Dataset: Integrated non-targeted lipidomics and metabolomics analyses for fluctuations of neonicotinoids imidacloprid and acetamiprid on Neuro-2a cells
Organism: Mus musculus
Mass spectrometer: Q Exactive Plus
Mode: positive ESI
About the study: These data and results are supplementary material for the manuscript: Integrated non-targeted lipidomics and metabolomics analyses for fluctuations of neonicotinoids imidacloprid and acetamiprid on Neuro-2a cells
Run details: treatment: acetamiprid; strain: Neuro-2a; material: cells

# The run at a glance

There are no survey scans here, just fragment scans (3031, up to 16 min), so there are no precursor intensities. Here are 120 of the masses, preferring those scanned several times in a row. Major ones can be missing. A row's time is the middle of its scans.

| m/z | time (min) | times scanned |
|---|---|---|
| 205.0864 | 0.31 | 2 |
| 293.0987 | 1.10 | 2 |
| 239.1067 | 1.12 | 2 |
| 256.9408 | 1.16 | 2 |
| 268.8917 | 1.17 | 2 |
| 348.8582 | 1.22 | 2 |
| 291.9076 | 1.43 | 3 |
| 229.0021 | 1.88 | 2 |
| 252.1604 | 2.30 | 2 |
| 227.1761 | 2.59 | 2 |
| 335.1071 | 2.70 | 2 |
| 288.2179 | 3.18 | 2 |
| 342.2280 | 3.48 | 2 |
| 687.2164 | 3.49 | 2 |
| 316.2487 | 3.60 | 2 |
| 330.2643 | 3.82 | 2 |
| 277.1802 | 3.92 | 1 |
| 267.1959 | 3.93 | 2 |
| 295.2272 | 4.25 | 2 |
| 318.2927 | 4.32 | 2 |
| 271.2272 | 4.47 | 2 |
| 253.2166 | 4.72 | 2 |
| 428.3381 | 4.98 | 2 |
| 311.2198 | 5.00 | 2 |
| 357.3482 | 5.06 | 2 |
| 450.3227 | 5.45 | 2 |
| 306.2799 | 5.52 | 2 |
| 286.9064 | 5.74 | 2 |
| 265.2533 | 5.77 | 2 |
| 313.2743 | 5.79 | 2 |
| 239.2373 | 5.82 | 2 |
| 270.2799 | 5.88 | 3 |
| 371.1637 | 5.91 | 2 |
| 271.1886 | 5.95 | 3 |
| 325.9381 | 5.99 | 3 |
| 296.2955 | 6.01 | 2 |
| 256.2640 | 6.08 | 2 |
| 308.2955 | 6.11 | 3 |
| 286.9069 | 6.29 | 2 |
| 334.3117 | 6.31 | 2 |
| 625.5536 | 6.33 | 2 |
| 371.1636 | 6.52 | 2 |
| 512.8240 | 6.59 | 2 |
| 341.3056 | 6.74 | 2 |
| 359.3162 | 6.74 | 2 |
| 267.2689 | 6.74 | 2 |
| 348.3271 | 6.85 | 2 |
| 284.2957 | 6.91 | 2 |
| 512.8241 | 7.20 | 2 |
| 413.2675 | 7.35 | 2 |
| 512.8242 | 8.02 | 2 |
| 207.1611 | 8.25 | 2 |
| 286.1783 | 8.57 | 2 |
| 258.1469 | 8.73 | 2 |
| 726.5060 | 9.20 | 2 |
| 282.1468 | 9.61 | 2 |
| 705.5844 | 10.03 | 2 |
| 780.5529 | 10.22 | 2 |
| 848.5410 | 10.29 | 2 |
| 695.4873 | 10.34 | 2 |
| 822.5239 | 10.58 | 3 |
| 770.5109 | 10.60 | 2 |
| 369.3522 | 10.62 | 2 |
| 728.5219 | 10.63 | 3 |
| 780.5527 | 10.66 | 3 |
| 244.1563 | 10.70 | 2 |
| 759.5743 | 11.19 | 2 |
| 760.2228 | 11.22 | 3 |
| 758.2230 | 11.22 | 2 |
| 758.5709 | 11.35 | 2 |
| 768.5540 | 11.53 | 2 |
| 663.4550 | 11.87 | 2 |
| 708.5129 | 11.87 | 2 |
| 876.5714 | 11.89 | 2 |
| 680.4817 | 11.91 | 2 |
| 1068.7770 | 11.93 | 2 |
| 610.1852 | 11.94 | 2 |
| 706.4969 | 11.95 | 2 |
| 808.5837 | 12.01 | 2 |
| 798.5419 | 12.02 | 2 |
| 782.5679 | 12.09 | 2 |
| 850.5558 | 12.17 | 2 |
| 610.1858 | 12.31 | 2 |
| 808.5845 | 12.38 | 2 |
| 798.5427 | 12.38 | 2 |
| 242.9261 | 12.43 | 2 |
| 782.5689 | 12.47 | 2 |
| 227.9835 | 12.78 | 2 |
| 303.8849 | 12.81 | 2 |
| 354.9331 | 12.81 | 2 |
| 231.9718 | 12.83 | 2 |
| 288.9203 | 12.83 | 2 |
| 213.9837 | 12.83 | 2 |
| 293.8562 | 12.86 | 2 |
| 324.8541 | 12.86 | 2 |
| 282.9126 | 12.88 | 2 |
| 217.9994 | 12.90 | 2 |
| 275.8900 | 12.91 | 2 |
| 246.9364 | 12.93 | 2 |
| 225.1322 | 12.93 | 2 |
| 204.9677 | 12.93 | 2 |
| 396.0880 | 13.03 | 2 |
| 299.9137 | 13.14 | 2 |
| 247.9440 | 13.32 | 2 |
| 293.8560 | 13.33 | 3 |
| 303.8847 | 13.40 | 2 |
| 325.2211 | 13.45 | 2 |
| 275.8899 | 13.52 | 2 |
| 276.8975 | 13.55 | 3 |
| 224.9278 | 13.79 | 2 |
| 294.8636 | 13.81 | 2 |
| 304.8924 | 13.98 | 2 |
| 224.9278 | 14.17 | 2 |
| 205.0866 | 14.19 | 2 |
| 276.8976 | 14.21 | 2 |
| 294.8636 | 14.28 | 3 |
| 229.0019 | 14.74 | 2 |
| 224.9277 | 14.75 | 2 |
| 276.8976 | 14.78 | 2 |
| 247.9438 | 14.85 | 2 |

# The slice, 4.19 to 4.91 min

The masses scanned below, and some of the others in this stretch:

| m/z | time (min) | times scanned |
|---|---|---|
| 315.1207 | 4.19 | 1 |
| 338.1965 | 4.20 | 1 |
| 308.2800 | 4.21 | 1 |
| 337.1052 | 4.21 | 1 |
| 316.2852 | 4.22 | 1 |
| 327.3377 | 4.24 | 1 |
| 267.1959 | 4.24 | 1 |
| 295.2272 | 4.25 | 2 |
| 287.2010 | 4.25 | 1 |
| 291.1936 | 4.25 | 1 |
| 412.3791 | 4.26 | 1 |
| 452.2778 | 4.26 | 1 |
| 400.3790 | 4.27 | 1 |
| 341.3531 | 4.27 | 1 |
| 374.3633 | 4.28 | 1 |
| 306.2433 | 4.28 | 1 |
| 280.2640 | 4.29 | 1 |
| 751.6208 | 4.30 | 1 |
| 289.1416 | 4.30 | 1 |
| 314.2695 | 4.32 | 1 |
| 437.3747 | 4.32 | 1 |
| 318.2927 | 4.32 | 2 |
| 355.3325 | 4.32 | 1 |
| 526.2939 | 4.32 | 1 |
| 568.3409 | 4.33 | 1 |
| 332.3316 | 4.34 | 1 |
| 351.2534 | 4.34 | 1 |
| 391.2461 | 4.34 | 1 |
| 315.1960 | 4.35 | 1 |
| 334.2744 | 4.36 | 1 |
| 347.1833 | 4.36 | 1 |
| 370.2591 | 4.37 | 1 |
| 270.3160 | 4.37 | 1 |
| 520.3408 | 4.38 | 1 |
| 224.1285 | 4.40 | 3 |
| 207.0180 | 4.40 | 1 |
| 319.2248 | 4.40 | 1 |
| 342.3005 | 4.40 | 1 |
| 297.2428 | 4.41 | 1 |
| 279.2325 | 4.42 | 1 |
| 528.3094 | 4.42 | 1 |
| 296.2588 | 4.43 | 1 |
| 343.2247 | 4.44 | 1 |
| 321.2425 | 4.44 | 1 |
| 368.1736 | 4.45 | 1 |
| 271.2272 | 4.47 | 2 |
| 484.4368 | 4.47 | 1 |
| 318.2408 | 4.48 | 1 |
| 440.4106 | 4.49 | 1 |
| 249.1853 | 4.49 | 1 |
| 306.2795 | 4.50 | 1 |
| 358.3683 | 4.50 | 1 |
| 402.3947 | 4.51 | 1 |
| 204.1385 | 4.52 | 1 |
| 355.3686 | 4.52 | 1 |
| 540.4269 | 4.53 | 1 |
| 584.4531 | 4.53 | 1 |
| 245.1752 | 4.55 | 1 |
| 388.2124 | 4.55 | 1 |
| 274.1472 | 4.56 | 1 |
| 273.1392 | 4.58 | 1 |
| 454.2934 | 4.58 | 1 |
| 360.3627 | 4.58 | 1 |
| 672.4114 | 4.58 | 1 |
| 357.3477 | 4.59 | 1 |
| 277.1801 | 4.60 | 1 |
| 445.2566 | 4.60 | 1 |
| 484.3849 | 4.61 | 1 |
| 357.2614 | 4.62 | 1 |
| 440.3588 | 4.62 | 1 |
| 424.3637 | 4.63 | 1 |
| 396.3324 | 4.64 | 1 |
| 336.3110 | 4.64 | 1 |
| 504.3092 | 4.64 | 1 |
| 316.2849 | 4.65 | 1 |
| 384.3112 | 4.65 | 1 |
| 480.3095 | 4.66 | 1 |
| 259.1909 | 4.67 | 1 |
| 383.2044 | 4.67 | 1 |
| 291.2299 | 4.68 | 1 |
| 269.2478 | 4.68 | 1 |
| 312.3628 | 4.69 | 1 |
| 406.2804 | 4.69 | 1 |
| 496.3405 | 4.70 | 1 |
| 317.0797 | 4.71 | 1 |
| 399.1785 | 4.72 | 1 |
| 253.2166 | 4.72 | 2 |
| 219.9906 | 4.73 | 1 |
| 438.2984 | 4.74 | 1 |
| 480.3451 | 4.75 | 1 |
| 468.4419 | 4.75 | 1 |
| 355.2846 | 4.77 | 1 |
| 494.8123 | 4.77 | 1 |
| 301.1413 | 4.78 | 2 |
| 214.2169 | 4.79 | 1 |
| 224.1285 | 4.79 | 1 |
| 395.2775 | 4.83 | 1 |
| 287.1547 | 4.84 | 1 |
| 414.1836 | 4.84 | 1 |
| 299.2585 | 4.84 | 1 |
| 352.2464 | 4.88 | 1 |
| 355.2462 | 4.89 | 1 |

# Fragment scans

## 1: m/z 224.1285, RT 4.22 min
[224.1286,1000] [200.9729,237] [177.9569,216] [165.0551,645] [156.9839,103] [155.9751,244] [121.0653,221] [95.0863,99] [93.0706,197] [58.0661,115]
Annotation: Tentative composition C12H18NO3+.
Fragment ions: m/z 58.0661 C3H8N+ | m/z 93.0706 C7H9+ | m/z 95.0863 C7H11+ | m/z 121.0653 C8H9O+ | m/z 165.0551 C9H9O3+ | m/z 224.1286 C12H18NO3+ (precursor)

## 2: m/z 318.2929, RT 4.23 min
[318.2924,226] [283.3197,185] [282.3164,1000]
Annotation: C19H41ClN+; most likely C19H40ClN as [M+H]+. No structure assigned. Class: Organonitrogen compounds. This scan alone may not settle the call.
Fragment ions: m/z 282.3164 C19H40N+ | m/z 318.2924 C19H41ClN+ (precursor)

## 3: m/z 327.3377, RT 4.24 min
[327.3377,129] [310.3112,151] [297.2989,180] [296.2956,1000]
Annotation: C20H43N2O+; most likely C20H42N2O as [M+H]+. No structure assigned.
Structure candidates for C20H42N2O [M+H]+, most likely first: 29% N-[3-(methylamino)propyl]hexadecanamide, CCCCCCCCCCCCCCCC(=O)NCCCNC | 71% none of these
Fragment ions: m/z 296.2956 C19H38NO+ | m/z 310.3112 C20H40NO+ | m/z 327.3377 C20H43N2O+ (precursor)

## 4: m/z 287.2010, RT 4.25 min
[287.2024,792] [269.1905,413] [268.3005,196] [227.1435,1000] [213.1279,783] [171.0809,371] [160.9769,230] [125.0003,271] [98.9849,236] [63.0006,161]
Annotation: C19H27O2+; most likely C19H26O2 as [M+H]+. No structure assigned.
Fragment ions: m/z 171.0809 C12H11O+ | m/z 213.1279 C15H17O+ | m/z 227.1435 C16H19O+ | m/z 269.1905 C19H25O+ | m/z 287.2024 C19H27O2+ (precursor)

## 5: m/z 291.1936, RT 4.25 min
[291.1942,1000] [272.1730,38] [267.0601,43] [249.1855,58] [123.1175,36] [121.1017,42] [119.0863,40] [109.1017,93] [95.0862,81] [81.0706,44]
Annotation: Low-mass fragments fit 123.1175 C9H15+, 121.1017 C9H13+, 109.1017 C8H13+, 95.0862 C7H11+, 81.0706 C6H9+. Tentative formulas, best first: C16H28NaO3+, score 0.17. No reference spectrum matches.

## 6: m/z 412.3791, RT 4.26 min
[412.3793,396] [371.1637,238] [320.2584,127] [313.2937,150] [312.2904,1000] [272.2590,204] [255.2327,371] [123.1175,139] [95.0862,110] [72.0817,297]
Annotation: Tentative composition C25H50NO3+.
Fragment ions: m/z 72.0817 C4H10N+ | m/z 95.0862 C7H11+ | m/z 123.1175 C9H15+ | m/z 255.2327 C16H31O2+ | m/z 272.2590 C16H34NO2+ | m/z 312.2904 C19H38NO2+ | m/z 412.3793 C25H50NO3+ (precursor)

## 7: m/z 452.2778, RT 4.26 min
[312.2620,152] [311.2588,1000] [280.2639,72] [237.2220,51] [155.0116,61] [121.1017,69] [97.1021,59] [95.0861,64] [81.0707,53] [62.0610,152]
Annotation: [M+H]+ of LPE 16:1, C21H42NO7P (rule-based lipid annotation). The chain is known only by its carbons and double bonds.
Fragment ions: m/z 62.0610 C2H8NO+ | m/z 81.0707 C6H9+ | m/z 95.0861 C7H11+ | m/z 97.1021 C7H13+ | m/z 121.1017 C9H13+ | m/z 155.0116 C3H8O5P+ | m/z 237.2220 C16H29O+ | m/z 280.2639 C18H34NO+ | m/z 311.2588 C19H35O3+

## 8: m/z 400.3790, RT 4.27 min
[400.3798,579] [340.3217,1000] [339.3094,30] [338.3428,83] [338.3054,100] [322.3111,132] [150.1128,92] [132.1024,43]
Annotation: Composition C24H50NO3+; not identified further.
Structure candidates for C24H50NO3 [M]+, most likely first: 11% tris(2-hydroxyethyl)-[(Z)-octadec-9-enyl]azanium, CCCCCCCCC=CCCCCCCCC[N+](CCO)(CCO)CCO | 89% none of these
Fragment ions: m/z 132.1024 C6H14NO2+ | m/z 150.1128 C6H16NO3+ | m/z 322.3111 C21H40NO+ | m/z 338.3428 C22H44NO+ | m/z 340.3217 C21H42NO2+ | m/z 400.3798 C24H50NO3+ (precursor)

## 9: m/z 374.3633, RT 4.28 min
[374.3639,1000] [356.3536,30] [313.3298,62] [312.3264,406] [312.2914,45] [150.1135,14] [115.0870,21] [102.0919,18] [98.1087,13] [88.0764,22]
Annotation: Tentative composition C22H48NO3+.
Structure candidates for C22H47NO3 [M+H]+, most likely first: 49% 2-[hexadecyl-[2-(2-hydroxyethoxy)ethyl]amino]ethanol, CCCCCCCCCCCCCCCCN(CCO)CCOCCO | 51% none of these
Fragment ions: m/z 88.0764 C4H10NO+ | m/z 102.0919 C5H12NO+ | m/z 312.2914 C19H38NO2+ | m/z 312.3264 C20H42NO+ | m/z 356.3536 C22H46NO2+ | m/z 374.3639 C22H48NO3+ (precursor)

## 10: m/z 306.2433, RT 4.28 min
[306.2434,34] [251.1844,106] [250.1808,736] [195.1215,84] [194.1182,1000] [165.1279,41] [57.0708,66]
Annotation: Composition C19H32NO2+; not identified further. Class: Benzene and substituted derivatives.
Fragment ions: m/z 57.0708 C4H9+ | m/z 165.1279 C11H17O+ | m/z 194.1182 C11H16NO2+ | m/z 250.1808 C15H24NO2+ | m/z 306.2434 C19H32NO2+ (precursor)

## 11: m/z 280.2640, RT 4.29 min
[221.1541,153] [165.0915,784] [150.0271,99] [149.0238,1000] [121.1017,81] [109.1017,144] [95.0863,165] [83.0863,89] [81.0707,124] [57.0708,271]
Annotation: Composition C18H34NO+; not identified further. Much of the strong signal is not assigned to this ion.

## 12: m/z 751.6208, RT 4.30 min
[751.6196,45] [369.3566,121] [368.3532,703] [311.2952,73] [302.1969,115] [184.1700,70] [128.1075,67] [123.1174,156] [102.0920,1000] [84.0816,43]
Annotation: Low-mass fragments fit 128.1075 C7H14NO+, 123.1174 C9H15+, 102.0920 C5H12NO+. Tentative formulas, best first: C44H83N2O7+, score 0.31. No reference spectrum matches.

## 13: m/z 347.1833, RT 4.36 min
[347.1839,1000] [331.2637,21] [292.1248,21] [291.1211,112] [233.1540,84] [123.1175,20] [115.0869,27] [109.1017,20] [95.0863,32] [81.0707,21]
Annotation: C18H28NaO5+; most likely C18H28O5 as [M+Na]+. No structure assigned. Another ion of the same compound would help confirm this.
Fragment ions: m/z 81.0707 C6H9+ | m/z 95.0863 C7H11+ | m/z 109.1017 C8H13+ | m/z 123.1175 C9H15+ | m/z 233.1540 C15H21O2+ | m/z 291.1211 C14H20NaO5+ | m/z 347.1839 C18H28NaO5+ (precursor)

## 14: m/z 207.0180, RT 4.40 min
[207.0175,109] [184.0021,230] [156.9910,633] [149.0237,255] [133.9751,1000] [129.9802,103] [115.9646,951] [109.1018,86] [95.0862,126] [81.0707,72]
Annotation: Formula: undetermined. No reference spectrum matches.

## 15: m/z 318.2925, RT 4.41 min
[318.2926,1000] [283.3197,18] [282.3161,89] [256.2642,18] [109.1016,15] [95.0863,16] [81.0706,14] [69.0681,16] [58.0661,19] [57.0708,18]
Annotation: Neutral losses: HCl to 282.3161. Low-mass fragments fit 109.1016 C8H13+, 95.0863 C7H11+, 81.0706 C6H9+, 57.0708 C4H9+. Formula: undetermined. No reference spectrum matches.

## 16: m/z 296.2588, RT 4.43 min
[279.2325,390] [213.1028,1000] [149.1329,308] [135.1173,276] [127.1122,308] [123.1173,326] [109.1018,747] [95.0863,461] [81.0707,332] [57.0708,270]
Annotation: Composition C18H34NO2+; not identified further.
Fragment ions: m/z 57.0708 C4H9+ | m/z 81.0707 C6H9+ | m/z 95.0863 C7H11+ | m/z 109.1018 C8H13+ | m/z 123.1173 C9H15+ | m/z 127.1122 C8H15O+ | m/z 135.1173 C10H15+ | m/z 149.1329 C11H17+ | m/z 279.2325 C18H31O2+

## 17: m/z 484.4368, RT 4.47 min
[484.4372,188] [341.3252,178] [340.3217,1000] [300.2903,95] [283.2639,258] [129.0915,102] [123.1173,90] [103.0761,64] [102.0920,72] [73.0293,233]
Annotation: Tentative composition C29H58NO4+.
Fragment ions: m/z 73.0293 C3H5O2+ | m/z 102.0920 C5H12NO+ | m/z 103.0761 C5H11O2+ | m/z 123.1173 C9H15+ | m/z 129.0915 C7H13O2+ | m/z 283.2639 C18H35O2+ | m/z 300.2903 C18H38NO2+ | m/z 340.3217 C21H42NO2+ | m/z 484.4372 C29H58NO4+ (precursor)

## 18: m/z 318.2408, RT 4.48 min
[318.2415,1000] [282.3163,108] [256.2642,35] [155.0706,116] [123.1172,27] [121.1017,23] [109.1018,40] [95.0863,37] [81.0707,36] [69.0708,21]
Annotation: Composition C18H33NNaO2+; not identified further. Another ion of the same compound would help confirm this.
Fragment ions: m/z 69.0708 C5H9+ | m/z 81.0707 C6H9+ | m/z 95.0863 C7H11+ | m/z 109.1018 C8H13+ | m/z 121.1017 C9H13+ | m/z 123.1172 C9H15+ | m/z 318.2415 C18H33NNaO2+ (precursor)

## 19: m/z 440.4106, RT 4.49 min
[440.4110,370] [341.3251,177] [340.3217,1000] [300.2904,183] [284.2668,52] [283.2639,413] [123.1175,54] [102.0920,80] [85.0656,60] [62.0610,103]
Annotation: C27H54NO3+; most likely C27H53NO3 as [M+H]+. No structure assigned. Class: Fatty Acyls.
Structure candidates for C27H53NO3 [M+H]+, most likely first: 20% CCCCCCCCCCCCCCCC(=O)OCCN1C(C)(C)CC(O)CC1(C)C (in silico) | 80% none of these
Fragment ions: m/z 62.0610 C2H8NO+ | m/z 85.0656 C5H9O+ | m/z 102.0920 C5H12NO+ | m/z 123.1175 C9H15+ | m/z 283.2639 C18H35O2+ | m/z 300.2904 C18H38NO2+ | m/z 340.3217 C21H42NO2+ | m/z 440.4110 C27H54NO3+ (precursor)

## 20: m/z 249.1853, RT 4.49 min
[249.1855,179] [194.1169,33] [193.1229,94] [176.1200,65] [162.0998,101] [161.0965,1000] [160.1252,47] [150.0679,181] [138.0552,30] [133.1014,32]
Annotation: Composition C16H25O2+; not identified further.
Fragment ions: m/z 150.0679 C9H10O2+• | m/z 161.0965 C11H13O+ | m/z 193.1229 C12H17O2+ | m/z 249.1855 C16H25O2+ (precursor)

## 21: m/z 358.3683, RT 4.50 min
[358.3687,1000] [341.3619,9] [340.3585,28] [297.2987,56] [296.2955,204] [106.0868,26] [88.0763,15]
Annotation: Composition C22H48NO2+; not identified further.
Fragment ions: m/z 296.2955 C19H38NO+ | m/z 340.3585 C22H46NO+ | m/z 358.3687 C22H48NO2+ (precursor)

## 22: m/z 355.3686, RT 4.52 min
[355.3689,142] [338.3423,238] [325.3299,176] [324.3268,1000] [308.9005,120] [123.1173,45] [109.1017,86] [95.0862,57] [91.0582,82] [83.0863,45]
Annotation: C22H47N2O+; most likely C22H46N2O as [M+H]+. No structure assigned.
Structure candidates for C22H46N2O [M+H]+, most likely first: 18% N-[3-(methylamino)propyl]octadecanamide, CCCCCCCCCCCCCCCCCC(=O)NCCCNC | 82% none of these
Fragment ions: m/z 83.0863 C6H11+ | m/z 95.0862 C7H11+ | m/z 109.1017 C8H13+ | m/z 123.1173 C9H15+ | m/z 324.3268 C21H42NO+ | m/z 338.3423 C22H44NO+ | m/z 355.3689 C22H47N2O+ (precursor)

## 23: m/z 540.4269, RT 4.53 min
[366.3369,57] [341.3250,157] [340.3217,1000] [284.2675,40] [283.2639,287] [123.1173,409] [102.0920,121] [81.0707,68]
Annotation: Composition C31H58NO6+; not identified further. Class: Fatty Acyls.
Fragment ions: m/z 81.0707 C6H9+ | m/z 102.0920 C5H12NO+ | m/z 123.1173 C9H15+ | m/z 283.2639 C18H35O2+ | m/z 340.3217 C21H42NO2+

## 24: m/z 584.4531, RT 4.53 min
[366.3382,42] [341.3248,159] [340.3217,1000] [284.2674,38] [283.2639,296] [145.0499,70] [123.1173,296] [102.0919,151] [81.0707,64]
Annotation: C33H62NO7+; most likely C33H61NO7 as [M+H]+. No structure assigned. Class: Fatty Acyls.
Structure candidates for C33H61NO7 [M+H]+, most likely first: 19% CCCCCCCCCCCCCCCC(=O)OCCN1C(C)(C)CC(OC(=O)CCC(=O)OCCO)CC1(C)C (in silico) | 81% none of these
Fragment ions: m/z 81.0707 C6H9+ | m/z 102.0919 C5H12NO+ | m/z 123.1173 C9H15+ | m/z 145.0499 C6H9O4+ | m/z 283.2639 C18H35O2+ | m/z 340.3217 C21H42NO2+ | m/z 366.3382 C23H44NO2+

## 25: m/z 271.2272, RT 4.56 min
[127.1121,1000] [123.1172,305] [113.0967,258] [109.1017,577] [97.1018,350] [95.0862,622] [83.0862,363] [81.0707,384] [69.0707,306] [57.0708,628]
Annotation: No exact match. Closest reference: 9,10-Dihydroxystearic acid, CCCCCCCCC(O)C(O)CCCCCCCC(=O)O ([M+H-H2O]+ 299.2581), shifted by -28.0313 (-C2H4). 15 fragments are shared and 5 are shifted. That gives C16H31O3+. The scaffold is a hypothesis.
Fragment ions: m/z 57.0708 C4H9+ | m/z 69.0707 C5H9+ | m/z 81.0707 C6H9+ | m/z 83.0862 C6H11+ | m/z 95.0862 C7H11+ | m/z 97.1018 C7H13+ | m/z 109.1017 C8H13+ | m/z 113.0967 C7H13O+ | m/z 123.1172 C9H15+ | m/z 127.1121 C8H15O+

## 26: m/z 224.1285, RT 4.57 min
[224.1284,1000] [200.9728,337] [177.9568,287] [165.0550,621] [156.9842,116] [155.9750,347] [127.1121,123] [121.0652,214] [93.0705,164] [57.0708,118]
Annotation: Tentative composition C12H18NO3+.
Fragment ions: m/z 57.0708 C4H9+ | m/z 93.0705 C7H9+ | m/z 121.0652 C8H9O+ | m/z 127.1121 C8H15O+ | m/z 165.0550 C9H9O3+ | m/z 224.1284 C12H18NO3+ (precursor)

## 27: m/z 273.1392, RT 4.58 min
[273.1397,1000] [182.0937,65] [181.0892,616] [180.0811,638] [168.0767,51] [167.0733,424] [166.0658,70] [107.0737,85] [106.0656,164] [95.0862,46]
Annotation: Tentative composition C19H17N2+.
Structure candidates for C19H16N2 [M+H]+, most likely first: 44% N-methyl-N-phenylcarbazol-9-amine, CN(c1ccccc1)n1c2ccccc2c2ccccc21 | 56% none of these
Fragment ions: m/z 95.0862 C7H11+ | m/z 106.0656 C7H8N+ | m/z 107.0737 C7H9N+• | m/z 166.0658 C12H8N+ | m/z 167.0733 C12H9N+• | m/z 180.0811 C13H10N+ | m/z 181.0892 C13H11N+• | m/z 273.1397 C19H17N2+ (precursor)

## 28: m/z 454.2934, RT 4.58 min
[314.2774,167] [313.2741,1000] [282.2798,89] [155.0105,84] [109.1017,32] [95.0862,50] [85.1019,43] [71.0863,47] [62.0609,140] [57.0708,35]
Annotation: [M+H]+ of LPE 16:0, C21H44NO7P (rule-based lipid annotation).
Fragment ions: m/z 62.0609 C2H8NO+ | m/z 71.0863 C5H11+ | m/z 85.1019 C6H13+ | m/z 95.0862 C7H11+ | m/z 155.0105 C3H8O5P+ | m/z 282.2798 C18H36NO+ | m/z 313.2741 C19H37O3+

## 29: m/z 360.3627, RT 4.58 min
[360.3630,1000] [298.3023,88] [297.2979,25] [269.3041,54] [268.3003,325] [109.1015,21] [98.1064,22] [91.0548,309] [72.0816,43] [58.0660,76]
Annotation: [M]+ of C25H46N: Cetalkonium, CCCCCCCCCCCCCCCC[N+](C)(C)Cc1ccccc1, or an isomer much like it. Class: Benzene and substituted derivatives.
Fragment ions: m/z 58.0660 C3H8N+ | m/z 72.0816 C4H10N+ | m/z 91.0548 C7H7+ | m/z 109.1015 C8H13+ | m/z 268.3003 C18H38N+ | m/z 360.3630 C25H46N+ (precursor)

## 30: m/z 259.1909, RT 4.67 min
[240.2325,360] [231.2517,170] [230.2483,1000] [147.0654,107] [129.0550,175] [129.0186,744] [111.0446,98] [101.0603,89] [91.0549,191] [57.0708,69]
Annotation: Tentative composition C14H27O4+. The call may need more than this one scan. Much of the strong signal is not assigned to this ion.

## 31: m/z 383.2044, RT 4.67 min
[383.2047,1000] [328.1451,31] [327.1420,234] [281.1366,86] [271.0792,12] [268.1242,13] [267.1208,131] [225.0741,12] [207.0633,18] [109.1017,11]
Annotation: [M+Na]+ of C18H32O7, probably Tributyl citrate, CCCCOC(=O)CC(O)(CC(=O)OCCCC)C(=O)OCCCC. Class: Carboxylic acids and derivatives.
Structure candidates for C18H32O7 [M+Na]+, most likely first: 86% Tributyl citrate, CCCCOC(=O)CC(O)(CC(=O)OCCCC)C(=O)OCCCC | 6% tris(2-methylpropyl) 2-hydroxypropane-1,2,3-tricarboxylate, CC(C)COC(=O)CC(O)(CC(=O)OCC(C)C)C(=O)OCC(C)C | 8% none of these
Fragment ions: m/z 109.1017 C8H13+ | m/z 207.0633 C9H12NaO4+ | m/z 225.0741 C9H14NaO5+ | m/z 267.1208 C12H20NaO5+ | m/z 271.0792 C10H16NaO7+ | m/z 281.1366 C13H22NaO5+ | m/z 327.1420 C14H24NaO7+ | m/z 383.2047 C18H32NaO7+ (precursor)

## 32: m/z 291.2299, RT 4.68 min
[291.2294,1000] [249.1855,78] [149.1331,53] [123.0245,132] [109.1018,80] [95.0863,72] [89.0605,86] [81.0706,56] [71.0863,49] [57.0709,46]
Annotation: Low-mass fragments fit 109.1018 C8H13+, 95.0863 C7H11+, 89.0605 C4H9O2+, 81.0706 C6H9+, 71.0863 C5H11+. Often a marker: 89.0605 (polyethylene glycol unit); isomers are possible. Formula: undetermined. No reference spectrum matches.

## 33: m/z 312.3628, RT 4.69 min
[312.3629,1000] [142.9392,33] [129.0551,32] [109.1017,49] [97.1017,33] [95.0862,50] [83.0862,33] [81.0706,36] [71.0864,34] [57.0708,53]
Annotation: Composition C21H46N+; not identified further. This scan alone may not settle the call.

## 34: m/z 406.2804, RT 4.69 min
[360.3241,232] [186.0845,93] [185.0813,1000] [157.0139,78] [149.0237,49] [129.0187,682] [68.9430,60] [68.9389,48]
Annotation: Tentatively CCCCCCOC(=O)C(O)(CC(=O)OCCCC)CC(=O)OCCCC or a related isomer (C20H36O7, [M+NH4]+).
Structure candidates for C20H36O7 [M+NH4]+, most likely first: 41% CCCCCCOC(=O)C(O)(CC(=O)OCCCC)CC(=O)OCCCC | 7% CCCCCCOC(=O)CC(O)(CC(=O)OCCCC)C(=O)OCCCC (in silico) | 52% none of these
Fragment ions: m/z 129.0187 C5H5O4+ | m/z 149.0237 C8H5O3+ | m/z 157.0139 C6H5O5+ | m/z 185.0813 C9H13O4+

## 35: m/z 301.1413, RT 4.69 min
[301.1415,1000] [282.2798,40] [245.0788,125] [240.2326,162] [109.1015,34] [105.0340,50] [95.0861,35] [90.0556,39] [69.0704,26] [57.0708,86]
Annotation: Composition C16H22NaO4+; not identified further.
Structure candidates for C16H22O4 [M+Na]+, most likely first: 18% Dibutyl phthalate, CCCCOC(=O)c1ccccc1C(=O)OCCCC | 6% Diisobutyl phthalate, CC(C)COC(=O)c1ccccc1C(=O)OCC(C)C | 76% none of these
Fragment ions: m/z 57.0708 C4H9+ | m/z 69.0704 C5H9+ | m/z 95.0861 C7H11+ | m/z 105.0340 C7H5O+ | m/z 109.1015 C8H13+ | m/z 245.0788 C12H14NaO4+ | m/z 301.1415 C16H22NaO4+ (precursor)

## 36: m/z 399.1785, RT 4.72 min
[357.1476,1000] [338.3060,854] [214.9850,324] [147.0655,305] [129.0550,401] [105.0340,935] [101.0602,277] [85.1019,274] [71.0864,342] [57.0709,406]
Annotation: Elutes with scan 31, and together they fit one molecule, C18H32O7, as [M+Na]+ there and [M+K]+ here. Without that clue: Low-mass fragments fit 129.0550 C6H9O3+, 101.0602 C5H9O2+, 85.1019 C6H13+, 71.0864 C5H11+. Formula: undetermined. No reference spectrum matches.

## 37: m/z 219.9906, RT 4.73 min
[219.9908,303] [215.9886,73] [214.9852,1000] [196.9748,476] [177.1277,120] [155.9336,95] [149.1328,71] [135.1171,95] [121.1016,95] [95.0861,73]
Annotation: Formula: undetermined. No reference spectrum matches.

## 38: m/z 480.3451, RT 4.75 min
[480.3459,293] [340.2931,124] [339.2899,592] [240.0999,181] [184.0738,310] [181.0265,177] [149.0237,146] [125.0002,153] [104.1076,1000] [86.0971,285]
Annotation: C24H51NO6P+; most likely C24H50NO6P as [M+H]+. No structure assigned. Class: Glycerophospholipids.
Fragment ions: m/z 86.0971 C5H12N+ | m/z 104.1076 C5H14NO+ | m/z 125.0002 C2H6O4P+ | m/z 149.0237 C8H5O3+ | m/z 181.0265 C5H10O5P+ | m/z 184.0738 C5H15NO4P+ | m/z 240.0999 C8H19NO5P+ | m/z 339.2899 C21H39O3+ | m/z 480.3459 C24H51NO6P+ (precursor)

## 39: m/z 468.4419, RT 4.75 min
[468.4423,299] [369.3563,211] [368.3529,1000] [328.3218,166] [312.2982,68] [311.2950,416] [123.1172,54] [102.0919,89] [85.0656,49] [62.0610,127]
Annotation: [M+H]+ of C29H57NO3; probably CCCCCCCCCCCCCCCCCC(=O)OCCN1C(C)(C)CC(O)CC1(C)C or a near isomer.
Fragment ions: m/z 62.0610 C2H8NO+ | m/z 85.0656 C5H9O+ | m/z 102.0919 C5H12NO+ | m/z 123.1172 C9H15+ | m/z 311.2950 C20H39O2+ | m/z 328.3218 C20H42NO2+ | m/z 368.3529 C23H46NO2+ | m/z 468.4423 C29H58NO3+ (precursor)

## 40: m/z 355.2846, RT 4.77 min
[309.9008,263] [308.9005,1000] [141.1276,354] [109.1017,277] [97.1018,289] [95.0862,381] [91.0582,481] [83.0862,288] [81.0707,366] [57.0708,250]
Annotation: Tentative composition C19H40NaO4+.

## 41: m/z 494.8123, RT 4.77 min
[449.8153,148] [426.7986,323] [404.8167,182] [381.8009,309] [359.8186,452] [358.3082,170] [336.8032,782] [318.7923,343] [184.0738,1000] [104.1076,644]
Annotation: Reads as inorganic or metal-containing ion.

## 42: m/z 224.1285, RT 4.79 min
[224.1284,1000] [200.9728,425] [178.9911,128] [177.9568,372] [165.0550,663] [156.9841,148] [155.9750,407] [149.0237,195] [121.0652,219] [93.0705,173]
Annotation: Tentative composition C12H18NO3+.

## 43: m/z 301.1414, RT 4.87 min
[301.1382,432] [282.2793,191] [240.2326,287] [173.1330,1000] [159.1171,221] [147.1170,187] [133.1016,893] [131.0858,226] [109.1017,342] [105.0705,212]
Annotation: Tentative composition C16H22NaO4+.
Fragment ions: m/z 105.0705 C8H9+ | m/z 109.1017 C8H13+ | m/z 131.0858 C10H11+ | m/z 133.1016 C10H13+ | m/z 147.1170 C11H15+ | m/z 159.1171 C12H15+ | m/z 173.1330 C13H17+

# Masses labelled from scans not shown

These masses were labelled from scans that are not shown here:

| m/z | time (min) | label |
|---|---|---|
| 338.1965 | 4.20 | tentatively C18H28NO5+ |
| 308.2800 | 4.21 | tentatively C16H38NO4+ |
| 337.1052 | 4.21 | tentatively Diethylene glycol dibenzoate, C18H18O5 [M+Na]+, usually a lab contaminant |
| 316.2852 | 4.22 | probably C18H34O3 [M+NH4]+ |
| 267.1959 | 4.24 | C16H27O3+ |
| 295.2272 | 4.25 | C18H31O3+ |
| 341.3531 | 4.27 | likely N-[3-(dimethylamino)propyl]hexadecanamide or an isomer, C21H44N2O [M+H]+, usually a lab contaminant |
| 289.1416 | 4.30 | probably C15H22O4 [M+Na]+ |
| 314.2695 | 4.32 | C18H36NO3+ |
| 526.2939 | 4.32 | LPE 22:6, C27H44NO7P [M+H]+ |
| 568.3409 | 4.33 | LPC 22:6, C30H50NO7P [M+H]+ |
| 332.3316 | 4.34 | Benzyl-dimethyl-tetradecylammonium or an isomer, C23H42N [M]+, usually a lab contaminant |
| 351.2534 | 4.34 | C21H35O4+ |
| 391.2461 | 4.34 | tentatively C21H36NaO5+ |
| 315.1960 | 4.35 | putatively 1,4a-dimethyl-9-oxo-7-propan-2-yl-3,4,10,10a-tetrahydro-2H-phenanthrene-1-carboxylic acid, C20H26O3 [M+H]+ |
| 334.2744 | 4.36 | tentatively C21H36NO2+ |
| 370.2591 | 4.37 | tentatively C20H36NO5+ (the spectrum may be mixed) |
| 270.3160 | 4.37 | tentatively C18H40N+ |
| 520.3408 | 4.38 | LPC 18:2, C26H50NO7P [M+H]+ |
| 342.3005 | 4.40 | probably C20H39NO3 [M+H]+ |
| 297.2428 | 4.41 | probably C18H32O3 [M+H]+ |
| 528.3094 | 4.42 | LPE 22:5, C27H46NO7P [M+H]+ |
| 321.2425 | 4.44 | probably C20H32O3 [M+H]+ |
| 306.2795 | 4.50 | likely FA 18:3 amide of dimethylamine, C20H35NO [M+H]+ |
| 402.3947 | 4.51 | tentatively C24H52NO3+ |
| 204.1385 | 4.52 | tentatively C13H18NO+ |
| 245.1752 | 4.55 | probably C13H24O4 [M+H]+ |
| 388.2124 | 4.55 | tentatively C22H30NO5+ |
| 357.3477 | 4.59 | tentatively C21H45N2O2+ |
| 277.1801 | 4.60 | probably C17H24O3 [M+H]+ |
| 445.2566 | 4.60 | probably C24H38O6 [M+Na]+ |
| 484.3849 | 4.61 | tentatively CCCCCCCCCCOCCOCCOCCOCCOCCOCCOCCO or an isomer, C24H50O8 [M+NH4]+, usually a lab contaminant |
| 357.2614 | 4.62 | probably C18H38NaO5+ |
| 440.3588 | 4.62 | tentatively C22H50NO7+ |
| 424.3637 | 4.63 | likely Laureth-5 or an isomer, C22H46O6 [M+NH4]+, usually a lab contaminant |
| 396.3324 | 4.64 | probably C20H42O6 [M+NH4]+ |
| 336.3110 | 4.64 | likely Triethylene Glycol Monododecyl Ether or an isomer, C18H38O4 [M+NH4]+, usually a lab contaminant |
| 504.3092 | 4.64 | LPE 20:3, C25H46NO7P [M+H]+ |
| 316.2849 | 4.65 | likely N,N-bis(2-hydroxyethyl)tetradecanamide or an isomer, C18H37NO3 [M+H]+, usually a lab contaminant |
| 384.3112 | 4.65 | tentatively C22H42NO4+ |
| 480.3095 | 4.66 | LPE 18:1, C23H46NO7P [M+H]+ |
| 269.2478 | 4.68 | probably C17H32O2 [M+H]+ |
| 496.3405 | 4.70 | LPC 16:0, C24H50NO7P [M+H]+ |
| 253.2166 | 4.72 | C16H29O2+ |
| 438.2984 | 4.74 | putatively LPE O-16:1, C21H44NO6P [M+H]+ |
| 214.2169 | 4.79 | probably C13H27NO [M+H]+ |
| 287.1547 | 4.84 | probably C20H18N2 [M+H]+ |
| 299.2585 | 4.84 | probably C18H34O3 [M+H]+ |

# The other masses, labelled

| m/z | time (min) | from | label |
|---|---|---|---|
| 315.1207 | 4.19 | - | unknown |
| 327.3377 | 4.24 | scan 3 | probably C20H42N2O [M+H]+ |
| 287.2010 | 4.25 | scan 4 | probably C19H26O2 [M+H]+ |
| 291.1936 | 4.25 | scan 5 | unknown |
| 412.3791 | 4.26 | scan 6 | tentatively C25H50NO3+ |
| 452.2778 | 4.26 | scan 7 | LPE 16:1, C21H42NO7P [M+H]+ |
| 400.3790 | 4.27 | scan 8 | C24H50NO3+ |
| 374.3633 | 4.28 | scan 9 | tentatively C22H48NO3+ |
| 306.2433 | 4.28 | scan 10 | C19H32NO2+ |
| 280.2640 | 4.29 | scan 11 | probably C18H34NO+ (the spectrum may be mixed) |
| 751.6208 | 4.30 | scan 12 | unknown |
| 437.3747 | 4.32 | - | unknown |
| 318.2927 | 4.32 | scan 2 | probably C19H40ClN [M+H]+ |
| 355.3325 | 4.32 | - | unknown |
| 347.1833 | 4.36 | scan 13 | probably C18H28O5 [M+Na]+ |
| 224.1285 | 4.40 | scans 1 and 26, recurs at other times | tentatively C12H18NO3+ (perhaps background, or a peak's tail) |
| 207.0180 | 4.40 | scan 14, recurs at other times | unknown (perhaps background, or a peak's tail) |
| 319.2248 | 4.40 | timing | probably [M+Na]+ of the molecule that gives 297.2428 (C18H32O3) |
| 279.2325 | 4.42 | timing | probably [M+H-H2O]+ of the molecule that gives 297.2428 (C18H32O3) |
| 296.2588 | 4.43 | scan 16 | C18H34NO2+ |
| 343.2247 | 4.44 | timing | probably [M+Na]+ of the molecule that gives 321.2425 (C20H32O3) |
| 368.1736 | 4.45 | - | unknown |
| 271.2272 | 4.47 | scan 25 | C16H31O3+ |
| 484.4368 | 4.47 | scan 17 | tentatively C29H58NO4+ |
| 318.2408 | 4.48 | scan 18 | probably C18H33NNaO2+ |
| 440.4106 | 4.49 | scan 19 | probably C27H53NO3 [M+H]+ |
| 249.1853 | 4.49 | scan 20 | C16H25O2+ |
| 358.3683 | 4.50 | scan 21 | C22H48NO2+ |
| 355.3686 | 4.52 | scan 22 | probably C22H46N2O [M+H]+ |
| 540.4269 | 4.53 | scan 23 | C31H58NO6+ |
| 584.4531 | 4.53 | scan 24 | probably C33H61NO7 [M+H]+ |
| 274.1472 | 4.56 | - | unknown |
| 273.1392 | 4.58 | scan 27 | tentatively C19H17N2+ |
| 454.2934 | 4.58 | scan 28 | LPE 16:0, C21H44NO7P [M+H]+ |
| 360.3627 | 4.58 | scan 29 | Cetalkonium or an isomer, C25H46N [M]+, usually a lab contaminant |
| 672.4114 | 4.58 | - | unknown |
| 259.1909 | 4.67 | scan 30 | tentatively C14H27O4+ (the spectrum may be mixed) |
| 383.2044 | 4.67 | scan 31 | likely Tributyl citrate, C18H32O7 [M+Na]+, usually a lab contaminant |
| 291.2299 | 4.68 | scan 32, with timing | probably [M+Na]+ of the molecule that gives 269.2478 (C17H32O2) |
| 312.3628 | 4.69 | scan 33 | probably C21H46N+ |
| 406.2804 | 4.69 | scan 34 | tentatively CCCCCCOC(=O)C(O)(CC(=O)OCCCC)CC(=O)OCCCC or an isomer, C20H36O7 [M+NH4]+, usually a lab contaminant |
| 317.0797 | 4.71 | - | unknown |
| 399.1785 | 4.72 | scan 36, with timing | probably [M+K]+ of the molecule that gives 383.2044 (likely Tributyl citrate), usually a lab contaminant |
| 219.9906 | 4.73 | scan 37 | unknown |
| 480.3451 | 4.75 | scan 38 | probably C24H50NO6P [M+H]+ |
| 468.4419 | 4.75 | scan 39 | likely CCCCCCCCCCCCCCCCCC(=O)OCCN1C(C)(C)CC(O)CC1(C)C or an isomer, C29H57NO3 [M+H]+, usually a lab contaminant |
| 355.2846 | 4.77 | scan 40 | tentatively C19H40NaO4+ |
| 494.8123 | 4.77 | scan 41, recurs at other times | probably an inorganic or metal-containing ion (perhaps background, or a peak's tail) |
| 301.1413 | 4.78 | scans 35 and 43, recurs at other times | C16H22NaO4+ (perhaps background, or a peak's tail) |
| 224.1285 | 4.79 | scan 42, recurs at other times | tentatively C12H18NO3+ (perhaps background, or a peak's tail) |
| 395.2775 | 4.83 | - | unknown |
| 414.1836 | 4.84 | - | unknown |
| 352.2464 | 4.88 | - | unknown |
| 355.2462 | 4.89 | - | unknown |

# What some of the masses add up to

- At 4.41 min, 3 masses probably come from one molecule, C18H32O3: 297.2428 [M+H]+, 319.2248 [M+Na]+ and 279.2325 [M+H-H2O]+.
- At 4.44 min, 2 masses probably come from one molecule, C20H32O3: 321.2425 [M+H]+ and 343.2247 [M+Na]+.
- At 4.67 min, 2 masses probably come from one molecule, likely Tributyl citrate (C18H32O7), usually a lab contaminant: 383.2044 [M+Na]+ and 399.1785 [M+K]+.
- At 4.68 min, 2 masses probably come from one molecule, C17H32O2: 269.2478 [M+H]+ and 291.2299 [M+Na]+.